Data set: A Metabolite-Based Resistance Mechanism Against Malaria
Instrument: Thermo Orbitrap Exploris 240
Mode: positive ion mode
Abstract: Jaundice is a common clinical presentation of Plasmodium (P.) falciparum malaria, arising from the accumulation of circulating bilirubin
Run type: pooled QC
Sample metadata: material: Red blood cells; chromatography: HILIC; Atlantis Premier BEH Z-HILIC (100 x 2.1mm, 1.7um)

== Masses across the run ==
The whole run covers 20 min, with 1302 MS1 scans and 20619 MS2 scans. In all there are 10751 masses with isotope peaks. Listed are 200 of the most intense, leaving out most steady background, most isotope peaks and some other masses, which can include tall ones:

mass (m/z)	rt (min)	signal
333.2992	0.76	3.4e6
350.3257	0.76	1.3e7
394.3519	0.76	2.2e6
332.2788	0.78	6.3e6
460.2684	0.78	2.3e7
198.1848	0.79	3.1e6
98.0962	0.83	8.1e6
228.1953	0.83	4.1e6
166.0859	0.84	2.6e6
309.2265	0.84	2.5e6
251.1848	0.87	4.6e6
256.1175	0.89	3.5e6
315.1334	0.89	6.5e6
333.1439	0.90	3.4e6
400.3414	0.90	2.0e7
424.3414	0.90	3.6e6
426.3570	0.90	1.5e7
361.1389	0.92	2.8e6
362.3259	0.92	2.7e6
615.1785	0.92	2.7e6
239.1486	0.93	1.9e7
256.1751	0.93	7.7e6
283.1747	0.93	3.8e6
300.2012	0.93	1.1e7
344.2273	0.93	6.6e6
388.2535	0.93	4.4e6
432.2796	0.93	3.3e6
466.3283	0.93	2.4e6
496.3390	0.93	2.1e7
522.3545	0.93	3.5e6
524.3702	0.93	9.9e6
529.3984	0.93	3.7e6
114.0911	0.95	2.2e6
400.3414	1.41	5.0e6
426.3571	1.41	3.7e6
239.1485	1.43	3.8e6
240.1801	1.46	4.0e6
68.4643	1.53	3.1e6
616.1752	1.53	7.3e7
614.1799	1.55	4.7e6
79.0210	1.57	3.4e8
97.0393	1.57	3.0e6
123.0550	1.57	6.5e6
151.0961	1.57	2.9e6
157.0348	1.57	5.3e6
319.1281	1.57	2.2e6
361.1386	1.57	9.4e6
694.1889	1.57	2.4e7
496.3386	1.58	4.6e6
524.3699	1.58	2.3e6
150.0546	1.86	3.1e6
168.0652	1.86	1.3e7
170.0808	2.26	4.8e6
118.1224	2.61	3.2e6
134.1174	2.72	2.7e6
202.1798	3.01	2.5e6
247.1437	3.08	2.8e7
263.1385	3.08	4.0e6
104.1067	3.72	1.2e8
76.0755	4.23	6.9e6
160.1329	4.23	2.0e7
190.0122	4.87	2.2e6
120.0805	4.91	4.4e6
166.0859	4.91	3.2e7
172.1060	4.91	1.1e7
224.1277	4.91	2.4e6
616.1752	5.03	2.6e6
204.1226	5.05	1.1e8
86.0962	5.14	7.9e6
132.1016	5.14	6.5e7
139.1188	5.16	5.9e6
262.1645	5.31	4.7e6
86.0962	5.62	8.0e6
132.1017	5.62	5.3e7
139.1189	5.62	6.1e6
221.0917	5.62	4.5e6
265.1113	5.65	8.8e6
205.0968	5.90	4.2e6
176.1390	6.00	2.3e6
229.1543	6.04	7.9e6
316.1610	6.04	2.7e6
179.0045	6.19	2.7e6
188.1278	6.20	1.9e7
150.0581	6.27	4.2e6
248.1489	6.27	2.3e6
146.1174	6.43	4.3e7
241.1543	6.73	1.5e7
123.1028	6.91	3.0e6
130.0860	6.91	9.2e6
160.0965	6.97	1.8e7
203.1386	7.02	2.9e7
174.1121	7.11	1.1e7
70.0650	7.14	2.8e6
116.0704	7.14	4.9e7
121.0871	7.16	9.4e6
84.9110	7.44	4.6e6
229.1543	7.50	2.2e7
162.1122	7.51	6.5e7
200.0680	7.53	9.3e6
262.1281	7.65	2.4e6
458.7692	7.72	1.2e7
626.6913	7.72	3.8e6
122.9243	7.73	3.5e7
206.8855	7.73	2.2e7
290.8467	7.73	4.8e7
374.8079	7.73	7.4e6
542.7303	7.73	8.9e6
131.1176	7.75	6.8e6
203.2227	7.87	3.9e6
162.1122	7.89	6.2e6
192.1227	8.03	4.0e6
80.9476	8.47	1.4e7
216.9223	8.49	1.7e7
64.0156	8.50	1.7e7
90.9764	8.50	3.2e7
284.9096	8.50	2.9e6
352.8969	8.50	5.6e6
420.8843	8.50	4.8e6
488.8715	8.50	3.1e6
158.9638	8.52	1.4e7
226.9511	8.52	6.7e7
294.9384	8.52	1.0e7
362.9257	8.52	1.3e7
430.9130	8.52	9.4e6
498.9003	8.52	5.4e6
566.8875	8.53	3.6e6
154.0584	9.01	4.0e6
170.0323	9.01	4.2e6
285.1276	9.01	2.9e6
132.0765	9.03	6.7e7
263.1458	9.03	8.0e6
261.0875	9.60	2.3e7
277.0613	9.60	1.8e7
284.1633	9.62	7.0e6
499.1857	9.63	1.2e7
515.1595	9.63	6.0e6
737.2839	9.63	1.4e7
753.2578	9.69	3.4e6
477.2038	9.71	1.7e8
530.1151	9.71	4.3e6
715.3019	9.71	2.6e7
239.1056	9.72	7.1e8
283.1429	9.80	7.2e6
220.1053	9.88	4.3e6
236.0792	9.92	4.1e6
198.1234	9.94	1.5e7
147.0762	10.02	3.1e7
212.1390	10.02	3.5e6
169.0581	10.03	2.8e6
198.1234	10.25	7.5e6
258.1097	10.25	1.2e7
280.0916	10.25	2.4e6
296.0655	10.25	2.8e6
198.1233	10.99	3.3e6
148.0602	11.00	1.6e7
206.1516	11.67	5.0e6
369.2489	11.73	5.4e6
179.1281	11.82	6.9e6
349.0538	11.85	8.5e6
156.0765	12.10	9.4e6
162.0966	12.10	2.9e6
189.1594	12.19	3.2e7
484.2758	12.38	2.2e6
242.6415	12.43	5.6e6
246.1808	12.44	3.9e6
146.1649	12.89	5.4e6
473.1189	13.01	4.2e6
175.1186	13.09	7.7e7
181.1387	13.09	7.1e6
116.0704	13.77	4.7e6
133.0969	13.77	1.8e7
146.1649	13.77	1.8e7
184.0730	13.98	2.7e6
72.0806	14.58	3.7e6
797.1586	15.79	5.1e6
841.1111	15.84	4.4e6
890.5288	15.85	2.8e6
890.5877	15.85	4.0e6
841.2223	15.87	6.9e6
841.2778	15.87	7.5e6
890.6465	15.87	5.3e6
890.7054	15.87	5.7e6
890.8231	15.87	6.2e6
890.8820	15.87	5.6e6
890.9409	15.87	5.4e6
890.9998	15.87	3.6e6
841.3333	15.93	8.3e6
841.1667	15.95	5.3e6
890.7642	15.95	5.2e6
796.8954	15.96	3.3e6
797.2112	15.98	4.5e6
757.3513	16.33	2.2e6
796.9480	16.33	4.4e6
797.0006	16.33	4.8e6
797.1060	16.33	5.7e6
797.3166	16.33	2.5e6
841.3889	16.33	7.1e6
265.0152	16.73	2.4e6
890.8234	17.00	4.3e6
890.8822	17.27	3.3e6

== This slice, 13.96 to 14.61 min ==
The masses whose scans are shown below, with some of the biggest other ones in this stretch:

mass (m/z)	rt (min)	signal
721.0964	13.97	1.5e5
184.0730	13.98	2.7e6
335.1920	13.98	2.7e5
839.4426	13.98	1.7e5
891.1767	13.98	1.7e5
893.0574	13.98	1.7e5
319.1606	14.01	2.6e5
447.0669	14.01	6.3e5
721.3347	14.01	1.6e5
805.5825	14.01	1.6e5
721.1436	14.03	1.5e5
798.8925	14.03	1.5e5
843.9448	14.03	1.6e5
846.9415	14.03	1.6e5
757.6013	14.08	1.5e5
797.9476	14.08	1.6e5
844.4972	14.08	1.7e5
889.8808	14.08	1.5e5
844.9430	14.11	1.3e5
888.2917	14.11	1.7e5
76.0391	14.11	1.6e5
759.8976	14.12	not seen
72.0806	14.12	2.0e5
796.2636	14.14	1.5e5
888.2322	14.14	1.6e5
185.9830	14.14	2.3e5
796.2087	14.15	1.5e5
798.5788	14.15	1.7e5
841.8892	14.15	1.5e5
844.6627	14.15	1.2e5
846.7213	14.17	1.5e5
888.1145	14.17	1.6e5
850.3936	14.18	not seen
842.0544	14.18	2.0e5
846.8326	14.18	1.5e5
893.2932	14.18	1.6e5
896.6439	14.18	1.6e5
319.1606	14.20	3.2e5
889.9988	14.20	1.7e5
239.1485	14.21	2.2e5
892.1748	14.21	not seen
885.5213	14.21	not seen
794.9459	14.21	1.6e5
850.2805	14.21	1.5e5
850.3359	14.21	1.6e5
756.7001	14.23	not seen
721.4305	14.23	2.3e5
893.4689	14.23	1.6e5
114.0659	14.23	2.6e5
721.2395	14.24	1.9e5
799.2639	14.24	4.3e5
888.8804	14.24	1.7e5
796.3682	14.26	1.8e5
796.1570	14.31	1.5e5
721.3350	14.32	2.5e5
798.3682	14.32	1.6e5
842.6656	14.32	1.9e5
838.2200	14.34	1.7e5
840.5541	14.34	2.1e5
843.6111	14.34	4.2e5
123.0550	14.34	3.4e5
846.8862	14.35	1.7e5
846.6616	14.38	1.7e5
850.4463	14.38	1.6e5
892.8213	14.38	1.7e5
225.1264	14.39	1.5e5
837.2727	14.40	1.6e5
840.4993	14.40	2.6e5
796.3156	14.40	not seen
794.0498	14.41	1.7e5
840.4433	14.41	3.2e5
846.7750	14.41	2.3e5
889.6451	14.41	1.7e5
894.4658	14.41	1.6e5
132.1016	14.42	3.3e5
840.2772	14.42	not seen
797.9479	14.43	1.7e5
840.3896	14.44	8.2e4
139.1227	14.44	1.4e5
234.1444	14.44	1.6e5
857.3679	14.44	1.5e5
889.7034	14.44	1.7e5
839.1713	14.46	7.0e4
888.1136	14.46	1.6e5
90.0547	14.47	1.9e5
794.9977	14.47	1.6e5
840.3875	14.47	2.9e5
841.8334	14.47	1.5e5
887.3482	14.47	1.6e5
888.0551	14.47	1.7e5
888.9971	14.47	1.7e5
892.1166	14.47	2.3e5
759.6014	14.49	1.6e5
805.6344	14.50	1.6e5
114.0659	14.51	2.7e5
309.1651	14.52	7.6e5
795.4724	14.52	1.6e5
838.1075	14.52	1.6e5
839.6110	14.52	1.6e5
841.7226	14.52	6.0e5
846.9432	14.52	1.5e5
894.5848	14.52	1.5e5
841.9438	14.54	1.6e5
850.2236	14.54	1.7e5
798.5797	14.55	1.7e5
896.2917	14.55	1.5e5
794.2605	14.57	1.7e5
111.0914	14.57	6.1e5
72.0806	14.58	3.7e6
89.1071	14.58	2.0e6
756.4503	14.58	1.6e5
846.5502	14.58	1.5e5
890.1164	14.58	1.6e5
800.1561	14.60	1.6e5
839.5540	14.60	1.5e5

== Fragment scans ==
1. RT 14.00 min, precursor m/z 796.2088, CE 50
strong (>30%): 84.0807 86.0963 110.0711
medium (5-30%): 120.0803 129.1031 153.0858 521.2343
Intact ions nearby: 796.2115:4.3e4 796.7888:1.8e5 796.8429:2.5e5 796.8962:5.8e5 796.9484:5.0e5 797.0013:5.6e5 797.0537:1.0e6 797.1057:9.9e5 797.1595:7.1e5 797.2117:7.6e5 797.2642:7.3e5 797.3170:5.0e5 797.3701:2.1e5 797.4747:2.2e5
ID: Small ions: 120.0803 C8H10N+, 110.0711 C5H8N3+, 86.0963 C5H12N+, 84.0807 C5H10N+. Often a marker: 120.0803 (phenylalanine immonium), 110.0711 (histidine immonium), 86.0963 (leucine or isoleucine immonium); isomers are possible. The spectrum may be mixed.

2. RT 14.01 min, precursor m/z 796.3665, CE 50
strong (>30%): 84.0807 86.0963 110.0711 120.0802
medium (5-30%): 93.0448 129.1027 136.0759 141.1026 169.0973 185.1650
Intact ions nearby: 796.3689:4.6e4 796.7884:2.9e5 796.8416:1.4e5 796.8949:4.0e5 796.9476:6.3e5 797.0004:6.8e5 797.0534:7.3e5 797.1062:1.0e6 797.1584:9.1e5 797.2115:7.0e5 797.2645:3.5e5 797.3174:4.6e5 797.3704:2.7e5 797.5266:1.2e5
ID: Small ions: 169.0973 C8H13N2O2+, 136.0759 C8H10NO+, 110.0711 C5H8N3+, 93.0448 C5H5N2+, 86.0963 C5H12N+, 84.0807 C5H10N+. Often a marker: 110.0711 (histidine immonium), 86.0963 (leucine or isoleucine immonium), 84.0807 (lysine or pipecolate immonium); isomers are possible. The spectrum may be mixed.

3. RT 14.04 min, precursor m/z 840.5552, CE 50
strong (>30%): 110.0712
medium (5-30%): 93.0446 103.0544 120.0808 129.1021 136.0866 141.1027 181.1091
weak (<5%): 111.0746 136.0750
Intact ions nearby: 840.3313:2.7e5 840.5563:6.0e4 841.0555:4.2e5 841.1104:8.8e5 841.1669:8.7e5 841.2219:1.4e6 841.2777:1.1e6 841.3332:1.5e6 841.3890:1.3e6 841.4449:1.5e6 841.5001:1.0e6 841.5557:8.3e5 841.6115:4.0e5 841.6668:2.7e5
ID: Small ions: 136.0866 C7H10N3+, 129.1021 C6H13N2O+, 120.0808 C8H10N+, 110.0712 C5H8N3+, 103.0544 C8H7+, 93.0446 C5H5N2+. Often a marker: 120.0808 (phenylalanine immonium), 110.0712 (histidine immonium); isomers are possible. The spectrum may be mixed.

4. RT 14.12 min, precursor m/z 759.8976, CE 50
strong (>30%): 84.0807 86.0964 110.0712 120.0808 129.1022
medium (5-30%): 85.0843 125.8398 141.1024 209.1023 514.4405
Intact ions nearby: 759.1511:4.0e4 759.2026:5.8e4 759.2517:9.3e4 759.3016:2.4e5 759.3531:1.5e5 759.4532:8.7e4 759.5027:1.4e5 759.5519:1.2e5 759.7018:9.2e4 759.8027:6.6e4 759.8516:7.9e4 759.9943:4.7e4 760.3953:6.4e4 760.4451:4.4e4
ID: Small ions: 141.1024 C7H13N2O+, 129.1022 C6H13N2O+, 120.0808 C8H10N+, 110.0712 C5H8N3+, 86.0964 C5H12N+, 84.0807 C5H10N+. Often a marker: 120.0808 (phenylalanine immonium), 110.0712 (histidine immonium), 86.0964 (leucine or isoleucine immonium); isomers are possible.

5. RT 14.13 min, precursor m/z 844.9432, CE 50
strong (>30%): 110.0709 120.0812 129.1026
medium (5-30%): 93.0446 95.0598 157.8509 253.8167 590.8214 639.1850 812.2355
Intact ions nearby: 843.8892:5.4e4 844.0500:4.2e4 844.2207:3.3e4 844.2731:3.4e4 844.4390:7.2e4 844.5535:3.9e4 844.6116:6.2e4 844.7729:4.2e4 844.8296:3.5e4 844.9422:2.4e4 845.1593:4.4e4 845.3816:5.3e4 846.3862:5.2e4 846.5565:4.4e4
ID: Small ions: 129.1026 C6H13N2O+, 110.0709 C5H8N3+, 95.0598 C5H7N2+, 93.0446 C5H5N2+. Often a marker: 110.0709 (histidine immonium); isomers are possible. The spectrum may be mixed.

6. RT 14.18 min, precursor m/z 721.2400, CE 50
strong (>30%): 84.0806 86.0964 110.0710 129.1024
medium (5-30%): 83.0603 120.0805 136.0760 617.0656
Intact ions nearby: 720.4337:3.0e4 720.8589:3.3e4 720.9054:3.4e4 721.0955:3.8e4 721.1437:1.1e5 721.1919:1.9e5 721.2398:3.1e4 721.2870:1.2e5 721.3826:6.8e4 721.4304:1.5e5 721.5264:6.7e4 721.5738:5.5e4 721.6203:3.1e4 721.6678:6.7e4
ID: Small ions: 136.0760 C8H10NO+, 129.1024 C6H13N2O+, 120.0805 C8H10N+, 110.0710 C5H8N3+, 86.0964 C5H12N+, 84.0806 C5H10N+, 83.0603 C4H7N2+. Often a marker: 120.0805 (phenylalanine immonium), 110.0710 (histidine immonium), 86.0964 (leucine or isoleucine immonium); isomers are possible. Formula candidates: C28H41N4O18+ 0.34. The spectrum may be mixed.

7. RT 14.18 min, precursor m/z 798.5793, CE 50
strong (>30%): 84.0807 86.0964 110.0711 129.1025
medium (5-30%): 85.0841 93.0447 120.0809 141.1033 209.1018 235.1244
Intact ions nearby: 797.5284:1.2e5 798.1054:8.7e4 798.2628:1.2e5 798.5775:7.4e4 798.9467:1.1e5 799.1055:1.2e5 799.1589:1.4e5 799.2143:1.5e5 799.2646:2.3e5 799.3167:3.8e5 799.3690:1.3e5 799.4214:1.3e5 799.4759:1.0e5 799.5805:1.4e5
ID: Small ions: 129.1025 C6H13N2O+, 120.0809 C8H10N+, 110.0711 C5H8N3+, 93.0447 C5H5N2+, 86.0964 C5H12N+, 84.0807 C5H10N+. Often a marker: 120.0809 (phenylalanine immonium), 110.0711 (histidine immonium), 86.0964 (leucine or isoleucine immonium); isomers are possible. The spectrum may be mixed.

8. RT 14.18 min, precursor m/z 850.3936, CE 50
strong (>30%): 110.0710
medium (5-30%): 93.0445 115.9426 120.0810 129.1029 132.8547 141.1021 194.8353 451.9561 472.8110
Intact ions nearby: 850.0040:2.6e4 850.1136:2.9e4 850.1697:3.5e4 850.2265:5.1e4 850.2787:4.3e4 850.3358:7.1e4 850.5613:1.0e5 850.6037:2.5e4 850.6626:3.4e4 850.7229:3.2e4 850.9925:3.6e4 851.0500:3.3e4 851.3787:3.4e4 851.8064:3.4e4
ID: Small ions: 141.1021 C7H13N2O+, 120.0810 C8H10N+, 110.0710 C5H8N3+, 93.0445 C5H5N2+. Often a marker: 120.0810 (phenylalanine immonium), 110.0710 (histidine immonium); isomers are possible.

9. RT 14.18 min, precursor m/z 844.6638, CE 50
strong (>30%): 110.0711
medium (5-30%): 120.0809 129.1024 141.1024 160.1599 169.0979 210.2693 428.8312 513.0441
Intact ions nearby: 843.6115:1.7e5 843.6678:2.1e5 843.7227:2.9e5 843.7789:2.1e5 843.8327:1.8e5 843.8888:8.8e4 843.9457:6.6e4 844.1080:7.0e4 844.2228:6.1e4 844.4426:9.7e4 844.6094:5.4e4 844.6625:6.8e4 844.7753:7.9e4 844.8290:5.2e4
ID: Small ions: 141.1024 C7H13N2O+, 129.1024 C6H13N2O+, 120.0809 C8H10N+, 110.0711 C5H8N3+. Often a marker: 120.0809 (phenylalanine immonium), 110.0711 (histidine immonium); isomers are possible. The spectrum may be mixed.

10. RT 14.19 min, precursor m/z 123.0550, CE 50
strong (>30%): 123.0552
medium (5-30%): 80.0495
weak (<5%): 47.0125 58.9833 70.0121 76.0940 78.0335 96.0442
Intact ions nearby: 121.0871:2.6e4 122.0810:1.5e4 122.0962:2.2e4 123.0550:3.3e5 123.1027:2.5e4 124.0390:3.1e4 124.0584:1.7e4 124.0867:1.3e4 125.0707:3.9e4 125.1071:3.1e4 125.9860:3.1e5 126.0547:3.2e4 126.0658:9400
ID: Tentatively Nicotinamide, NC(=O)c1cccnc1 or a related isomer (C6H6N2O, [M+H]+). (p = 0.70). Likely class: Pyridines and derivatives.
Fragment ions: 123.0552 C6H7N2O+ (precursor) | 96.0442 C5H6NO+ (HCN lost) | 80.0495 C5H6N+ (HNCO lost) | 78.0335 C5H4N+ (CH3NO lost)
Structure candidates for C6H6N2O [M+H]+, most likely first: Nicotinamide, NC(=O)c1cccnc1 (0.46) | none of these (0.54)

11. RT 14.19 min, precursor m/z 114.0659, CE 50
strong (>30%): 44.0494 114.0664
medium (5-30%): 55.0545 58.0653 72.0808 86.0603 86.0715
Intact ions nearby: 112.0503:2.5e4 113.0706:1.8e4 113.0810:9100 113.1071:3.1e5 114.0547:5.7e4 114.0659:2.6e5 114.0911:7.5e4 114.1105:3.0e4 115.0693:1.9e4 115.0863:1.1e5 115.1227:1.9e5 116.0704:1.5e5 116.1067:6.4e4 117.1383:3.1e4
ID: [M+H]+ of C4H7N3O, probably Creatinine, CN1CC(=O)NC1=N. (p = 0.87). Likely class: Carboxylic acids and derivatives.
Fragment ions: 114.0664 C4H8N3O+ (precursor) | 86.0715 C3H8N3+ (CO lost) | 58.0653 C3H8N+ (CN2O lost) | 44.0494 C2H6N+ (C2H2N2O lost)
Structure candidates for C4H7N3O [M+H]+, most likely first: Creatinine, CN1CC(=O)NC1=N (0.87) | none of these (0.13)

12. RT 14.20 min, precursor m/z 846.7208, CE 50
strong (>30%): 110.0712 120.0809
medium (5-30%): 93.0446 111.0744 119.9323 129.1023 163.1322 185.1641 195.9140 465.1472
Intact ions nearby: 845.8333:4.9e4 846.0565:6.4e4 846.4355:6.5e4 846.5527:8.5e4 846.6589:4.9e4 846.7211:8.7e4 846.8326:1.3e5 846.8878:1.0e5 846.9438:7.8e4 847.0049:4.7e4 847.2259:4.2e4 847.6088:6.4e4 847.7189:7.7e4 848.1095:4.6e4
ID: Small ions: 129.1023 C6H13N2O+, 120.0809 C8H10N+, 110.0712 C5H8N3+, 93.0446 C5H5N2+. Often a marker: 120.0809 (phenylalanine immonium), 110.0712 (histidine immonium); isomers are possible. The spectrum may be mixed.

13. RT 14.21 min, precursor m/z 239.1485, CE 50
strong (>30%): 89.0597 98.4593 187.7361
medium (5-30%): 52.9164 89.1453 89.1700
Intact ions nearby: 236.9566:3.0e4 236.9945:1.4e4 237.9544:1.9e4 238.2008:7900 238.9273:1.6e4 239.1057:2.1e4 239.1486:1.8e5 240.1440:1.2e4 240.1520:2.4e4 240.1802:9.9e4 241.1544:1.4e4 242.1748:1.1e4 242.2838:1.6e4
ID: Ion formula C10H23O6+; adduct and structure open. A better scan would help confirm this. Much of the strong signal is not assigned to this ion.

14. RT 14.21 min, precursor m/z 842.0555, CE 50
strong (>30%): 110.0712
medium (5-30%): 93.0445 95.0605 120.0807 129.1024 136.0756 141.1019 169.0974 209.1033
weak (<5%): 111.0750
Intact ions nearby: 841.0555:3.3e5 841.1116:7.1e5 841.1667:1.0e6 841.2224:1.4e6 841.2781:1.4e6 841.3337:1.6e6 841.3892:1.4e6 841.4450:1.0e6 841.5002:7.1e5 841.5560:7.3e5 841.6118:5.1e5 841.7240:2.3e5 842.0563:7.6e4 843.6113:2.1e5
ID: Small ions: 169.0974 C8H13N2O2+, 141.1019 C7H13N2O+, 136.0756 C8H10NO+, 129.1024 C6H13N2O+, 120.0807 C8H10N+, 110.0712 C5H8N3+, 95.0605 C5H7N2+, 93.0445 C5H5N2+. Often a marker: 120.0807 (phenylalanine immonium), 110.0712 (histidine immonium); isomers are possible. The spectrum may be mixed.

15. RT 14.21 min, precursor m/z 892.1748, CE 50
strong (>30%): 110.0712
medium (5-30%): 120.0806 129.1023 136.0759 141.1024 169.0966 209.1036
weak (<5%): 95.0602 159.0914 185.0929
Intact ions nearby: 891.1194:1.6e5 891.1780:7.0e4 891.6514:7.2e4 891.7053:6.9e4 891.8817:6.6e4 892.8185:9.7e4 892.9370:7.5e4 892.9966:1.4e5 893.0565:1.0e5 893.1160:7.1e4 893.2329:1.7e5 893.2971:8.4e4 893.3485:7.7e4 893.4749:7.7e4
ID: Small ions: 169.0966 C8H13N2O2+, 141.1024 C7H13N2O+, 136.0759 C8H10NO+, 129.1023 C6H13N2O+, 120.0806 C8H10N+, 110.0712 C5H8N3+. Often a marker: 120.0806 (phenylalanine immonium), 110.0712 (histidine immonium); isomers are possible.

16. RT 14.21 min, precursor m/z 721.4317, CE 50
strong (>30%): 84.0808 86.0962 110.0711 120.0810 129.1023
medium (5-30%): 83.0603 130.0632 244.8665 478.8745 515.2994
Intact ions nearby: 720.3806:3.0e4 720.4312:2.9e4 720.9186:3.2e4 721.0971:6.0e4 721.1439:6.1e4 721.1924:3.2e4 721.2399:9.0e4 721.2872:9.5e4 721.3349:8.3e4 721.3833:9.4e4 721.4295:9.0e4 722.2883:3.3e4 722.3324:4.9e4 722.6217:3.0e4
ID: Small ions: 129.1023 C6H13N2O+, 120.0810 C8H10N+, 110.0711 C5H8N3+, 86.0962 C5H12N+, 84.0808 C5H10N+, 83.0603 C4H7N2+. Often a marker: 120.0810 (phenylalanine immonium), 110.0711 (histidine immonium), 86.0962 (leucine or isoleucine immonium); isomers are possible. Formula candidates: C32H61N6O12+ 0.10. The spectrum may be mixed.

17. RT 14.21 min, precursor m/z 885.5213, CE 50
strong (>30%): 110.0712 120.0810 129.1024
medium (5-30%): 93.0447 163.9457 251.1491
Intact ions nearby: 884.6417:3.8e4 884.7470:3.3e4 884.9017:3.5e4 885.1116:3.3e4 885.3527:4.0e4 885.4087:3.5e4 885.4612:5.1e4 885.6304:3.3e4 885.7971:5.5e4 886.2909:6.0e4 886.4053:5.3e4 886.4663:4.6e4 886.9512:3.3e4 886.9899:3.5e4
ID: Best ion formula, uncertain: C48H69N8O8+. Another ion of the same compound would help confirm this. (p = 0.51).
Fragment ions: 129.1024 C6H13N2O+ | 120.0810 C8H10N+ | 110.0712 C5H8N3+ | 93.0447 C5H5N2+

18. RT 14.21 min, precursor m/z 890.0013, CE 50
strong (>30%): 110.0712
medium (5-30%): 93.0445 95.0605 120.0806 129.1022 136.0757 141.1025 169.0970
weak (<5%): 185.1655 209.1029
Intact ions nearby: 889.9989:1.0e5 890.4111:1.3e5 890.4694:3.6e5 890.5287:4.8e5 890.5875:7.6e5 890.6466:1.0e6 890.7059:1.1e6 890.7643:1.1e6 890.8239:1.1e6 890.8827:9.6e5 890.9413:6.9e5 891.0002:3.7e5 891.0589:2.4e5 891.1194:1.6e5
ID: Small ions: 169.0970 C8H13N2O2+, 141.1025 C7H13N2O+, 136.0757 C8H10NO+, 129.1022 C6H13N2O+, 120.0806 C8H10N+, 110.0712 C5H8N3+, 95.0605 C5H7N2+, 93.0445 C5H5N2+. Often a marker: 120.0806 (phenylalanine immonium), 110.0712 (histidine immonium); isomers are possible. The spectrum may be mixed.

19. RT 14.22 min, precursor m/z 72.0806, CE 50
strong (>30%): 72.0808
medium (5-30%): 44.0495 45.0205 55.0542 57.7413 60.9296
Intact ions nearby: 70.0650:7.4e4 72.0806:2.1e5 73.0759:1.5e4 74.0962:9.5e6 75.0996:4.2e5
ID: Ion C4H10N+, likely [M+H]+ of C4H9N; structure open. (p = 0.85).
Fragment ions: 72.0808 C4H10N+ (precursor) | 55.0542 C4H7+ (NH3 lost) | 44.0495 C2H6N+ (C2H4 lost)
Structure candidates for C4H9N [M+H]+, most likely first: Pyrrolidine, C1CCNC1 (0.18) | none of these (0.82)

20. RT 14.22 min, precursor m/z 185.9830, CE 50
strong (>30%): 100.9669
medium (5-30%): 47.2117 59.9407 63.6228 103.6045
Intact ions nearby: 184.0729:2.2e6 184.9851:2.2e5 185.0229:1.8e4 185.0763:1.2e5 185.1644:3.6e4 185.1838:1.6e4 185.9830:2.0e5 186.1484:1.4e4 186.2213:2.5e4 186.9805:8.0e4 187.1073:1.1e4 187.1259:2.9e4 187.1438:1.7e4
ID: Reads as inorganic or metal-containing ion. A better scan would help confirm this. (p = 0.78)

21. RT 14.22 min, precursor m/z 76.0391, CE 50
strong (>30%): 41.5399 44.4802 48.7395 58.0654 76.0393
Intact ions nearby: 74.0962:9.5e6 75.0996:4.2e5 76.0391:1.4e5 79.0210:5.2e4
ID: Best ion formula, uncertain: C2H6NO2+. A better scan would help confirm this. Much of the strong signal is not assigned to this ion.

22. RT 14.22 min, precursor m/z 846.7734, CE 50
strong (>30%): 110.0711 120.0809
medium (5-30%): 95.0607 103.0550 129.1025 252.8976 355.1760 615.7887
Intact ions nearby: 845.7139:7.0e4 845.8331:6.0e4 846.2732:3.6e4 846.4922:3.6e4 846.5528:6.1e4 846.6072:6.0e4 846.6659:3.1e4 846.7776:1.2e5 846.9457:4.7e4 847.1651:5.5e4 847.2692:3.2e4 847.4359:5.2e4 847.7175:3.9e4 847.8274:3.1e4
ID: Small ions: 129.1025 C6H13N2O+, 120.0809 C8H10N+, 110.0711 C5H8N3+, 95.0607 C5H7N2+. Often a marker: 120.0809 (phenylalanine immonium), 110.0711 (histidine immonium); isomers are possible. The spectrum may be mixed.

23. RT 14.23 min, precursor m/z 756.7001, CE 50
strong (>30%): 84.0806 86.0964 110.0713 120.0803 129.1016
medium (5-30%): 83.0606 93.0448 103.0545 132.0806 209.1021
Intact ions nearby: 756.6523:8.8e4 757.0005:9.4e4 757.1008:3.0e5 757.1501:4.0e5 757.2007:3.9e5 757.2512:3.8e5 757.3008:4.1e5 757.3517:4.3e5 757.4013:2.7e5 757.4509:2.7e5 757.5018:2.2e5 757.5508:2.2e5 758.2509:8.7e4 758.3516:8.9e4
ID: Small ions: 132.0806 C9H10N+, 129.1016 C6H13N2O+, 120.0803 C8H10N+, 110.0713 C5H8N3+, 103.0545 C8H7+, 93.0448 C5H5N2+, 86.0964 C5H12N+, 84.0806 C5H10N+, 83.0606 C4H7N2+. Often a marker: 120.0803 (phenylalanine immonium), 110.0713 (histidine immonium), 86.0964 (leucine or isoleucine immonium); isomers are possible.

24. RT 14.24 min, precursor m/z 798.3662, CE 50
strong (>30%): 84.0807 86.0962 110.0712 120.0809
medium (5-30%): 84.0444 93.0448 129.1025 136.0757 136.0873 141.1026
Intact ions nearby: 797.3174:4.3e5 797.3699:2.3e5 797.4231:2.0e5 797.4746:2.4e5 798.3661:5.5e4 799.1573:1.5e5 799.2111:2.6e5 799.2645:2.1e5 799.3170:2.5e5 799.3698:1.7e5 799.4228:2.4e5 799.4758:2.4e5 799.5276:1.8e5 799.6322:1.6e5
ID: Small ions: 136.0757 C8H10NO+, 129.1025 C6H13N2O+, 120.0809 C8H10N+, 110.0712 C5H8N3+, 93.0448 C5H5N2+, 86.0962 C5H12N+, 84.0807 C5H10N+, 84.0444 C4H6NO+. Often a marker: 120.0809 (phenylalanine immonium), 110.0712 (histidine immonium), 86.0962 (leucine or isoleucine immonium); isomers are possible. The spectrum may be mixed.

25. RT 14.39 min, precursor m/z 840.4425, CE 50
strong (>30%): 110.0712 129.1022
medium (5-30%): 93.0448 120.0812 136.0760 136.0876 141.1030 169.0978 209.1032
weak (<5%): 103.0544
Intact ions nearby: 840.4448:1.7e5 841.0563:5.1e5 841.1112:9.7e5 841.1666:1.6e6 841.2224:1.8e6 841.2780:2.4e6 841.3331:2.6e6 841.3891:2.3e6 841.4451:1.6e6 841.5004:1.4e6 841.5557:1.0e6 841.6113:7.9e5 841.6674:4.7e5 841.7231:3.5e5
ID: Small ions: 136.0760 C8H10NO+, 129.1022 C6H13N2O+, 110.0712 C5H8N3+, 93.0448 C5H5N2+. Often a marker: 110.0712 (histidine immonium); isomers are possible. The spectrum may be mixed.

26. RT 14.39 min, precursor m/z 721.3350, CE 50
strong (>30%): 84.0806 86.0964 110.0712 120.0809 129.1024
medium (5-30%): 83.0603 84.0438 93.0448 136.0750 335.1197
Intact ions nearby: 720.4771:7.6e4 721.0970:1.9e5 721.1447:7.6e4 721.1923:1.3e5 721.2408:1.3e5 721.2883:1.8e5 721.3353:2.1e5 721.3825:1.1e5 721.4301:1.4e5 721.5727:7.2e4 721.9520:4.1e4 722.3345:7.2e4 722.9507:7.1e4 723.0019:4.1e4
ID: Small ions: 129.1024 C6H13N2O+, 120.0809 C8H10N+, 110.0712 C5H8N3+, 93.0448 C5H5N2+, 86.0964 C5H12N+, 84.0806 C5H10N+, 83.0603 C4H7N2+. Often a marker: 120.0809 (phenylalanine immonium), 110.0712 (histidine immonium), 86.0964 (leucine or isoleucine immonium); isomers are possible. The spectrum may be mixed.

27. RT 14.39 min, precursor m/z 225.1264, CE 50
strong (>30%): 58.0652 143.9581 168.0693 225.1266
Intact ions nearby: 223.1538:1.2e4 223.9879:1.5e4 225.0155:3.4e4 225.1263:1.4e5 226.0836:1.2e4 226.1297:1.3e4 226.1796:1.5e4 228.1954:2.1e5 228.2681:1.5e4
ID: Best ion formula, uncertain: C8H21N2O3S+. (p = 0.79).
Fragment ions: 225.1266 C8H21N2O3S+ (precursor) | 168.0693 C5H14NO3S+ (C3H7N lost) | 58.0652 C3H8N+ (C5H13NO3S lost)

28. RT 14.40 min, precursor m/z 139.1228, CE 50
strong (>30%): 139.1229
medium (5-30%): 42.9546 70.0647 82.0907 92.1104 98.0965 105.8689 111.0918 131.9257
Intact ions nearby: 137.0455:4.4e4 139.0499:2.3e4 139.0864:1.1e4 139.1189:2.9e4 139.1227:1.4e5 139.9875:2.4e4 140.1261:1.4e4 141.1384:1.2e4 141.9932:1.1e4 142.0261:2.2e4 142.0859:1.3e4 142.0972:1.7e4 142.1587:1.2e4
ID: Ion formula C8H15N2+; adduct and structure open. A better scan would help confirm this.

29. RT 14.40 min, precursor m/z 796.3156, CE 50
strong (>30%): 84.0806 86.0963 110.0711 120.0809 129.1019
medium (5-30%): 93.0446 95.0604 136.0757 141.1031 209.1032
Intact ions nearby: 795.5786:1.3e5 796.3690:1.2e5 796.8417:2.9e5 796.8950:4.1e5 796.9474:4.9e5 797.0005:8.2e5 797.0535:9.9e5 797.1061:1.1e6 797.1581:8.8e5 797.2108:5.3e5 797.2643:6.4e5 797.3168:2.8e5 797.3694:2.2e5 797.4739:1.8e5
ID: Small ions: 136.0757 C8H10NO+, 129.1019 C6H13N2O+, 120.0809 C8H10N+, 110.0711 C5H8N3+, 95.0604 C5H7N2+, 93.0446 C5H5N2+, 86.0963 C5H12N+, 84.0806 C5H10N+. Often a marker: 120.0809 (phenylalanine immonium), 110.0711 (histidine immonium), 86.0963 (leucine or isoleucine immonium); isomers are possible.

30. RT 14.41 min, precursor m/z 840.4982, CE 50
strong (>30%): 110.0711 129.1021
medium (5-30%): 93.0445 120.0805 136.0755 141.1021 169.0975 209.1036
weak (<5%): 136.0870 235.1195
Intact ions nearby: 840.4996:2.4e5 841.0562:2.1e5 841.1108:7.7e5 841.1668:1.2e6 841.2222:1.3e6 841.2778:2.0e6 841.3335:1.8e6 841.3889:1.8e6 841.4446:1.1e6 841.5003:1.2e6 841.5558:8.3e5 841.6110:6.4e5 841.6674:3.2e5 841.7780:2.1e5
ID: Small ions: 141.1021 C7H13N2O+, 136.0755 C8H10NO+, 129.1021 C6H13N2O+, 120.0805 C8H10N+, 110.0711 C5H8N3+, 93.0445 C5H5N2+. Often a marker: 120.0805 (phenylalanine immonium), 110.0711 (histidine immonium); isomers are possible. The spectrum may be mixed.

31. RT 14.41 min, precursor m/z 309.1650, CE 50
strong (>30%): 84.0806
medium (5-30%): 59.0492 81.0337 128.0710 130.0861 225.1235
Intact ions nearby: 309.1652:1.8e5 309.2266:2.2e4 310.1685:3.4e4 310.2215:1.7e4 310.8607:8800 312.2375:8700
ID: [M+H]+ of C12H24N2O7; best candidate, uncertain: fructosyl-lysine, NC(CCCCNCC(=O)C(O)C(O)C(O)CO)C(=O)O. (p = 0.67). Likely class: Carboxylic acids and derivatives.
Fragment ions: 225.1235 C11H17N2O3+ | 130.0861 C6H12NO2+ (C6H13NO5 lost) | 128.0710 C6H10NO2+ (C6H15NO5 lost) | 84.0806 C5H10N+ | 81.0337 C5H5O+ | 59.0492 C3H7O+
Structure candidates for C12H24N2O7 [M+H]+, most likely first: fructosyl-lysine, NC(CCCCNCC(=O)C(O)C(O)C(O)CO)C(=O)O (0.67) | none of these (0.33)

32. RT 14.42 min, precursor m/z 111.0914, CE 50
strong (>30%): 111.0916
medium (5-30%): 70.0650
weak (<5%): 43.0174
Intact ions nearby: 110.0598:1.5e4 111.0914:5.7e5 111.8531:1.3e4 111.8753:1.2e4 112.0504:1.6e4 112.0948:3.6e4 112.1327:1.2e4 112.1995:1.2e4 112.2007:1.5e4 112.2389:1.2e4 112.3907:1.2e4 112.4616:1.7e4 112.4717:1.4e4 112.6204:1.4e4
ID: Ion formula C6H11N2+; adduct and structure open. A better scan would help confirm this. (p = 0.97).
Fragment ions: 111.0916 C6H11N2+ (precursor) | 70.0650 C4H8N+ (C2H3N lost)

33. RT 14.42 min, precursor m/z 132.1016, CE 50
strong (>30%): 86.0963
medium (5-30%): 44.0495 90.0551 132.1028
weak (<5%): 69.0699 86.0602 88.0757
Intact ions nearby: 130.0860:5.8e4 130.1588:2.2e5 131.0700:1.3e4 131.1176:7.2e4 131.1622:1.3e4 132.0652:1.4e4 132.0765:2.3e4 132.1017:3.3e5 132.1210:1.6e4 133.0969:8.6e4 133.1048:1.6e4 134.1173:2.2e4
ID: Likely Leucine, CC(C)CC(N)C(=O)O or a close isomer (C6H13NO2, [M+H]+). (p = 0.82). Likely class: Carboxylic acids and derivatives.
Fragment ions: 132.1028 C6H14NO2+ (precursor) | 90.0551 C3H8NO2+ (C3H6 lost) | 86.0963 C5H12N+ (CH2O2 lost) | 69.0699 C5H9+ (CH5NO2 lost) | 44.0495 C2H6N+ (C4H8O2 lost)

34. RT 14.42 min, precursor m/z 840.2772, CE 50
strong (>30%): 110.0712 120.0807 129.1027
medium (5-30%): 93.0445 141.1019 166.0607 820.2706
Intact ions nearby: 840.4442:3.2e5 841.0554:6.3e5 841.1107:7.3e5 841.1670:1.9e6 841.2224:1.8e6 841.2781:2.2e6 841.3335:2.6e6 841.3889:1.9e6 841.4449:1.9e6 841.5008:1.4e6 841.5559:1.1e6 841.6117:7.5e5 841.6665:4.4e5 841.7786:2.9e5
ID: Small ions: 166.0607 C7H8N3O2+, 141.1019 C7H13N2O+, 120.0807 C8H10N+, 110.0712 C5H8N3+, 93.0445 C5H5N2+. Often a marker: 120.0807 (phenylalanine immonium), 110.0712 (histidine immonium); isomers are possible.

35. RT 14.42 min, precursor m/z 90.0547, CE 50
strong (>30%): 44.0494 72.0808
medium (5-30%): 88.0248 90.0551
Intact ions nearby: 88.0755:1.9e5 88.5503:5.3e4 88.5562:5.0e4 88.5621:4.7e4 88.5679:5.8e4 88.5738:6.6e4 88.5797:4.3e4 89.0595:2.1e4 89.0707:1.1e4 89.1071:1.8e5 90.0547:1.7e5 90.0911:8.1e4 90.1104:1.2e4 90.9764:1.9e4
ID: Ion C3H8NO2+, likely [M+H]+ of C3H7NO2; structure open. (p = 0.83).
Fragment ions: 90.0551 C3H8NO2+ (precursor) | 44.0494 C2H6N+ (CH2O2 lost)
Structure candidates for C3H7NO2 [M+H]+, most likely first: Sarcosine, CNCC(=O)O (0.14) | Alanine, CC(N)C(=O)O (0.04) | beta-Alanine, NCCC(=O)O (0.04) | none of these (0.78)

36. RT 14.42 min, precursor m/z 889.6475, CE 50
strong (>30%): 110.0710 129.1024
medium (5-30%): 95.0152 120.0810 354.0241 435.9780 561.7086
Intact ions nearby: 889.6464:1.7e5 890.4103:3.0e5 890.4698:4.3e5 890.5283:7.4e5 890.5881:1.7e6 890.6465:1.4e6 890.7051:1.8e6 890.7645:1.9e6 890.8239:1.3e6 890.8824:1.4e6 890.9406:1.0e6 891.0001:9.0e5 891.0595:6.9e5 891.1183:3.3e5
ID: Small ions: 129.1024 C6H13N2O+, 120.0810 C8H10N+, 110.0710 C5H8N3+. Often a marker: 120.0810 (phenylalanine immonium), 110.0710 (histidine immonium); isomers are possible. The spectrum may be mixed.

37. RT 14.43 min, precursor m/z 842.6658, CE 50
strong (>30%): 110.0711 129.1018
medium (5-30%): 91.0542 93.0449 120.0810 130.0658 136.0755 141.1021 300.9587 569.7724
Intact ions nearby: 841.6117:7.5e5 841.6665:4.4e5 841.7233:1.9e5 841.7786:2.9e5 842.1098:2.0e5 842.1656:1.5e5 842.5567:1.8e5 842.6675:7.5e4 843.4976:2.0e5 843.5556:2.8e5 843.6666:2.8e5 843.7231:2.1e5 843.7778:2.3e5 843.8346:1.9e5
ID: Small ions: 141.1021 C7H13N2O+, 136.0755 C8H10NO+, 129.1018 C6H13N2O+, 120.0810 C8H10N+, 110.0711 C5H8N3+, 93.0449 C5H5N2+, 91.0542 C7H7+. Often a marker: 120.0810 (phenylalanine immonium), 110.0711 (histidine immonium); isomers are possible. The spectrum may be mixed.

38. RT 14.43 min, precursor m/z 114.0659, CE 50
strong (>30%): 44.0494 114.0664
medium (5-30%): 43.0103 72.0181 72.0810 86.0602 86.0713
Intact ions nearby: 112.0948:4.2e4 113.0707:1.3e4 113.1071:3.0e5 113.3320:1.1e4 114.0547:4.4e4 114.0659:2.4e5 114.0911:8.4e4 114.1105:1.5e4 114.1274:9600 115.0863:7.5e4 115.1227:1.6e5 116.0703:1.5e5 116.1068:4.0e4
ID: [M+H]+ of C4H7N3O, probably Creatinine, CN1CC(=O)NC1=N. (p = 0.86). Likely class: Carboxylic acids and derivatives.
Fragment ions: 114.0664 C4H8N3O+ (precursor) | 86.0713 C3H8N3+ (CO lost) | 44.0494 C2H6N+ (C2H2N2O lost)
Structure candidates for C4H7N3O [M+H]+, most likely first: Creatinine, CN1CC(=O)NC1=N (0.86) | none of these (0.14)

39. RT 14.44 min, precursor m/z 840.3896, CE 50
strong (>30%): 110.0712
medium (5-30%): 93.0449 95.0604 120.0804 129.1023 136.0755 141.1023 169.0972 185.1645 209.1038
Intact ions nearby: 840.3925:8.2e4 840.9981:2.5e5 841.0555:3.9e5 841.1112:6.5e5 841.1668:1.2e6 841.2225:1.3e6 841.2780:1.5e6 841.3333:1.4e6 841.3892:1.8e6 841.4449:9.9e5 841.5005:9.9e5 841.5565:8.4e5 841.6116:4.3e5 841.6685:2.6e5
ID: Small ions: 169.0972 C8H13N2O2+, 141.1023 C7H13N2O+, 136.0755 C8H10NO+, 129.1023 C6H13N2O+, 120.0804 C8H10N+, 110.0712 C5H8N3+, 95.0604 C5H7N2+, 93.0449 C5H5N2+. Often a marker: 120.0804 (phenylalanine immonium), 110.0712 (histidine immonium); isomers are possible. The spectrum may be mixed.

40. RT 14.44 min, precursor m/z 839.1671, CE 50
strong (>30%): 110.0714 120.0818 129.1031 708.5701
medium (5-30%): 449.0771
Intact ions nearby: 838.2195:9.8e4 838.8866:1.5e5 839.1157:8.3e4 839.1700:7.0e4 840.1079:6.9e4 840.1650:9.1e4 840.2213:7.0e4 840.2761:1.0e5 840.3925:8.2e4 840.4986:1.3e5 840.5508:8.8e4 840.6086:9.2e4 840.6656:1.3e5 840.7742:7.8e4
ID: Best ion formula, uncertain: C25H43N7O17P3S+. What was isolated is the M+1 isotope of that ion. (p = 0.63) The spectrum may be mixed.

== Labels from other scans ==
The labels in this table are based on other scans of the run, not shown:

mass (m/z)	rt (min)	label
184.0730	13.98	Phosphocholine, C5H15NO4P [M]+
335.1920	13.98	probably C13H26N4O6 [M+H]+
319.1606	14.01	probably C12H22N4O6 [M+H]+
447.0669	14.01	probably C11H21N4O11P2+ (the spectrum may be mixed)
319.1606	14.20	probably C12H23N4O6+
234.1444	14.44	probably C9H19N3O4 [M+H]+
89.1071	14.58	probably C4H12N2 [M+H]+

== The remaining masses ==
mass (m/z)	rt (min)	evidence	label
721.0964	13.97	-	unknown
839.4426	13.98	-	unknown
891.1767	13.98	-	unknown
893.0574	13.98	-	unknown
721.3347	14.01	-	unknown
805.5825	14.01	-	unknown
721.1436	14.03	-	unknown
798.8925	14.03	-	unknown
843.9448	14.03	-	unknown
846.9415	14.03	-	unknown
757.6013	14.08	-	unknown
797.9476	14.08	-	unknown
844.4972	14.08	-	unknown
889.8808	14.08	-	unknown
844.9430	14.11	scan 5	unknown
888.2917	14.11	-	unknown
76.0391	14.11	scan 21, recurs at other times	tentatively C2H6NO2+ (the spectrum may be mixed) (perhaps background, or a peak's tail)
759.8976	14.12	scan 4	unknown
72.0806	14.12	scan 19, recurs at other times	probably C4H9N [M+H]+ (perhaps background, or a peak's tail)
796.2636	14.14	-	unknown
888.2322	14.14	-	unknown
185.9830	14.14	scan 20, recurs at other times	probably an inorganic or metal-containing ion (perhaps background, or a peak's tail)
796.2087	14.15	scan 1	unknown
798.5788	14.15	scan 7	unknown
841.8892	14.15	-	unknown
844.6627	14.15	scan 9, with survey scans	probably an isotope peak of 842.6661
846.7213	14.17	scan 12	unknown
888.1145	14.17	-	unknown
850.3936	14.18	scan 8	unknown
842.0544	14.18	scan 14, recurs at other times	unknown (perhaps background, or a peak's tail)
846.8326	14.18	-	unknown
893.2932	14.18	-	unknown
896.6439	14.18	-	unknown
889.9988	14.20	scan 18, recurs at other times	unknown (perhaps background, or a peak's tail)
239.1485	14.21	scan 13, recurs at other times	probably C10H23O6+ (the spectrum may be mixed) (perhaps background, or a peak's tail)
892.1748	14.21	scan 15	unknown
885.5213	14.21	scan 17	tentatively C48H69N8O8+ (not in the survey scan, so doubtful)
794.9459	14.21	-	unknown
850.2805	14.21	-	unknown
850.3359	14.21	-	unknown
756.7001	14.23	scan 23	unknown
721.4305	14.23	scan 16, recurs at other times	unknown (perhaps background, or a peak's tail)
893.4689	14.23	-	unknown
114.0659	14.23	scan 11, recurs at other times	likely Creatinine, C4H7N3O [M+H]+ (perhaps background, or a peak's tail)
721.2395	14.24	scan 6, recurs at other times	unknown (perhaps background, or a peak's tail)
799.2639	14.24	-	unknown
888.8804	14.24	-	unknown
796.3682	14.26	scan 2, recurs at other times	unknown (perhaps background, or a peak's tail)
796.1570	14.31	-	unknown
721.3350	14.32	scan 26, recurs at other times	unknown (perhaps background, or a peak's tail)
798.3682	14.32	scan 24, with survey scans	probably an isotope peak of 796.3682
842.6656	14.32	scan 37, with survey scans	probably an isotope peak of 841.9979
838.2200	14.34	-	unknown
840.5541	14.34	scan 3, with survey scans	probably an isotope peak of 840.2211
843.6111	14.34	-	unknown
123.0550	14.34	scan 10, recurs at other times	tentatively Nicotinamide or an isomer, C6H6N2O [M+H]+ (perhaps background, or a peak's tail)
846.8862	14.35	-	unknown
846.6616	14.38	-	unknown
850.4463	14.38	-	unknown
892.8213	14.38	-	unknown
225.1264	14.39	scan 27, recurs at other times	tentatively C8H21N2O3S+ (perhaps background, or a peak's tail)
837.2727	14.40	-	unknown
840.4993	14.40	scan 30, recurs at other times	unknown (perhaps background, or a peak's tail)
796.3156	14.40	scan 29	unknown
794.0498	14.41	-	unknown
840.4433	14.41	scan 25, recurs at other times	unknown (perhaps background, or a peak's tail)
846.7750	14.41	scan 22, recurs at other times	unknown (perhaps background, or a peak's tail)
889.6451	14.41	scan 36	unknown
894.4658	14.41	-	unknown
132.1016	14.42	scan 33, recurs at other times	likely Leucine or an isomer, C6H13NO2 [M+H]+ (perhaps background, or a peak's tail)
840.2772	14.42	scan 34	unknown
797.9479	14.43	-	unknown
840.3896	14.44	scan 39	unknown
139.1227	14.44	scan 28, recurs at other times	probably C8H15N2+ (perhaps background, or a peak's tail)
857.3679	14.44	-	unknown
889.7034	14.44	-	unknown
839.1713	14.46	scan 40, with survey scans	probably an isotope peak of 838.4980
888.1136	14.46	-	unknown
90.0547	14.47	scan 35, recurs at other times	probably C3H7NO2 [M+H]+ (perhaps background, or a peak's tail)
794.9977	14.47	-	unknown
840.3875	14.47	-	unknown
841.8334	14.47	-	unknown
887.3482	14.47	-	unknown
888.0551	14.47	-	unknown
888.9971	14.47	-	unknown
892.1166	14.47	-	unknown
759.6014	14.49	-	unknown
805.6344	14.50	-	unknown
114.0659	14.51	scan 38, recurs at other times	likely Creatinine, C4H7N3O [M+H]+ (perhaps background, or a peak's tail)
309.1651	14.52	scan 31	tentatively fructosyl-lysine, C12H24N2O7 [M+H]+
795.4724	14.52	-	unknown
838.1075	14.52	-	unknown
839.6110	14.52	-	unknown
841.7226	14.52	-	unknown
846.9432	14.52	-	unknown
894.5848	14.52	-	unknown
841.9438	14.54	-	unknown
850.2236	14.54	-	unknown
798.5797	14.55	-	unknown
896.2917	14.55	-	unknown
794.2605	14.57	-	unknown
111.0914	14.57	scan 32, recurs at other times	probably C6H11N2+ (perhaps background, or a peak's tail)
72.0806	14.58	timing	probably [M+H-NH3]+ of the molecule that gives 89.1071 (C4H12N2)
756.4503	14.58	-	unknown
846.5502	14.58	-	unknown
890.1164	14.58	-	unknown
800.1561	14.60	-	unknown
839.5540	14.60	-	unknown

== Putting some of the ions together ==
- At 14.58 min, 2 masses probably come from one molecule, C4H12N2: 89.1071 [M+H]+ and 72.0806 [M+H-NH3]+.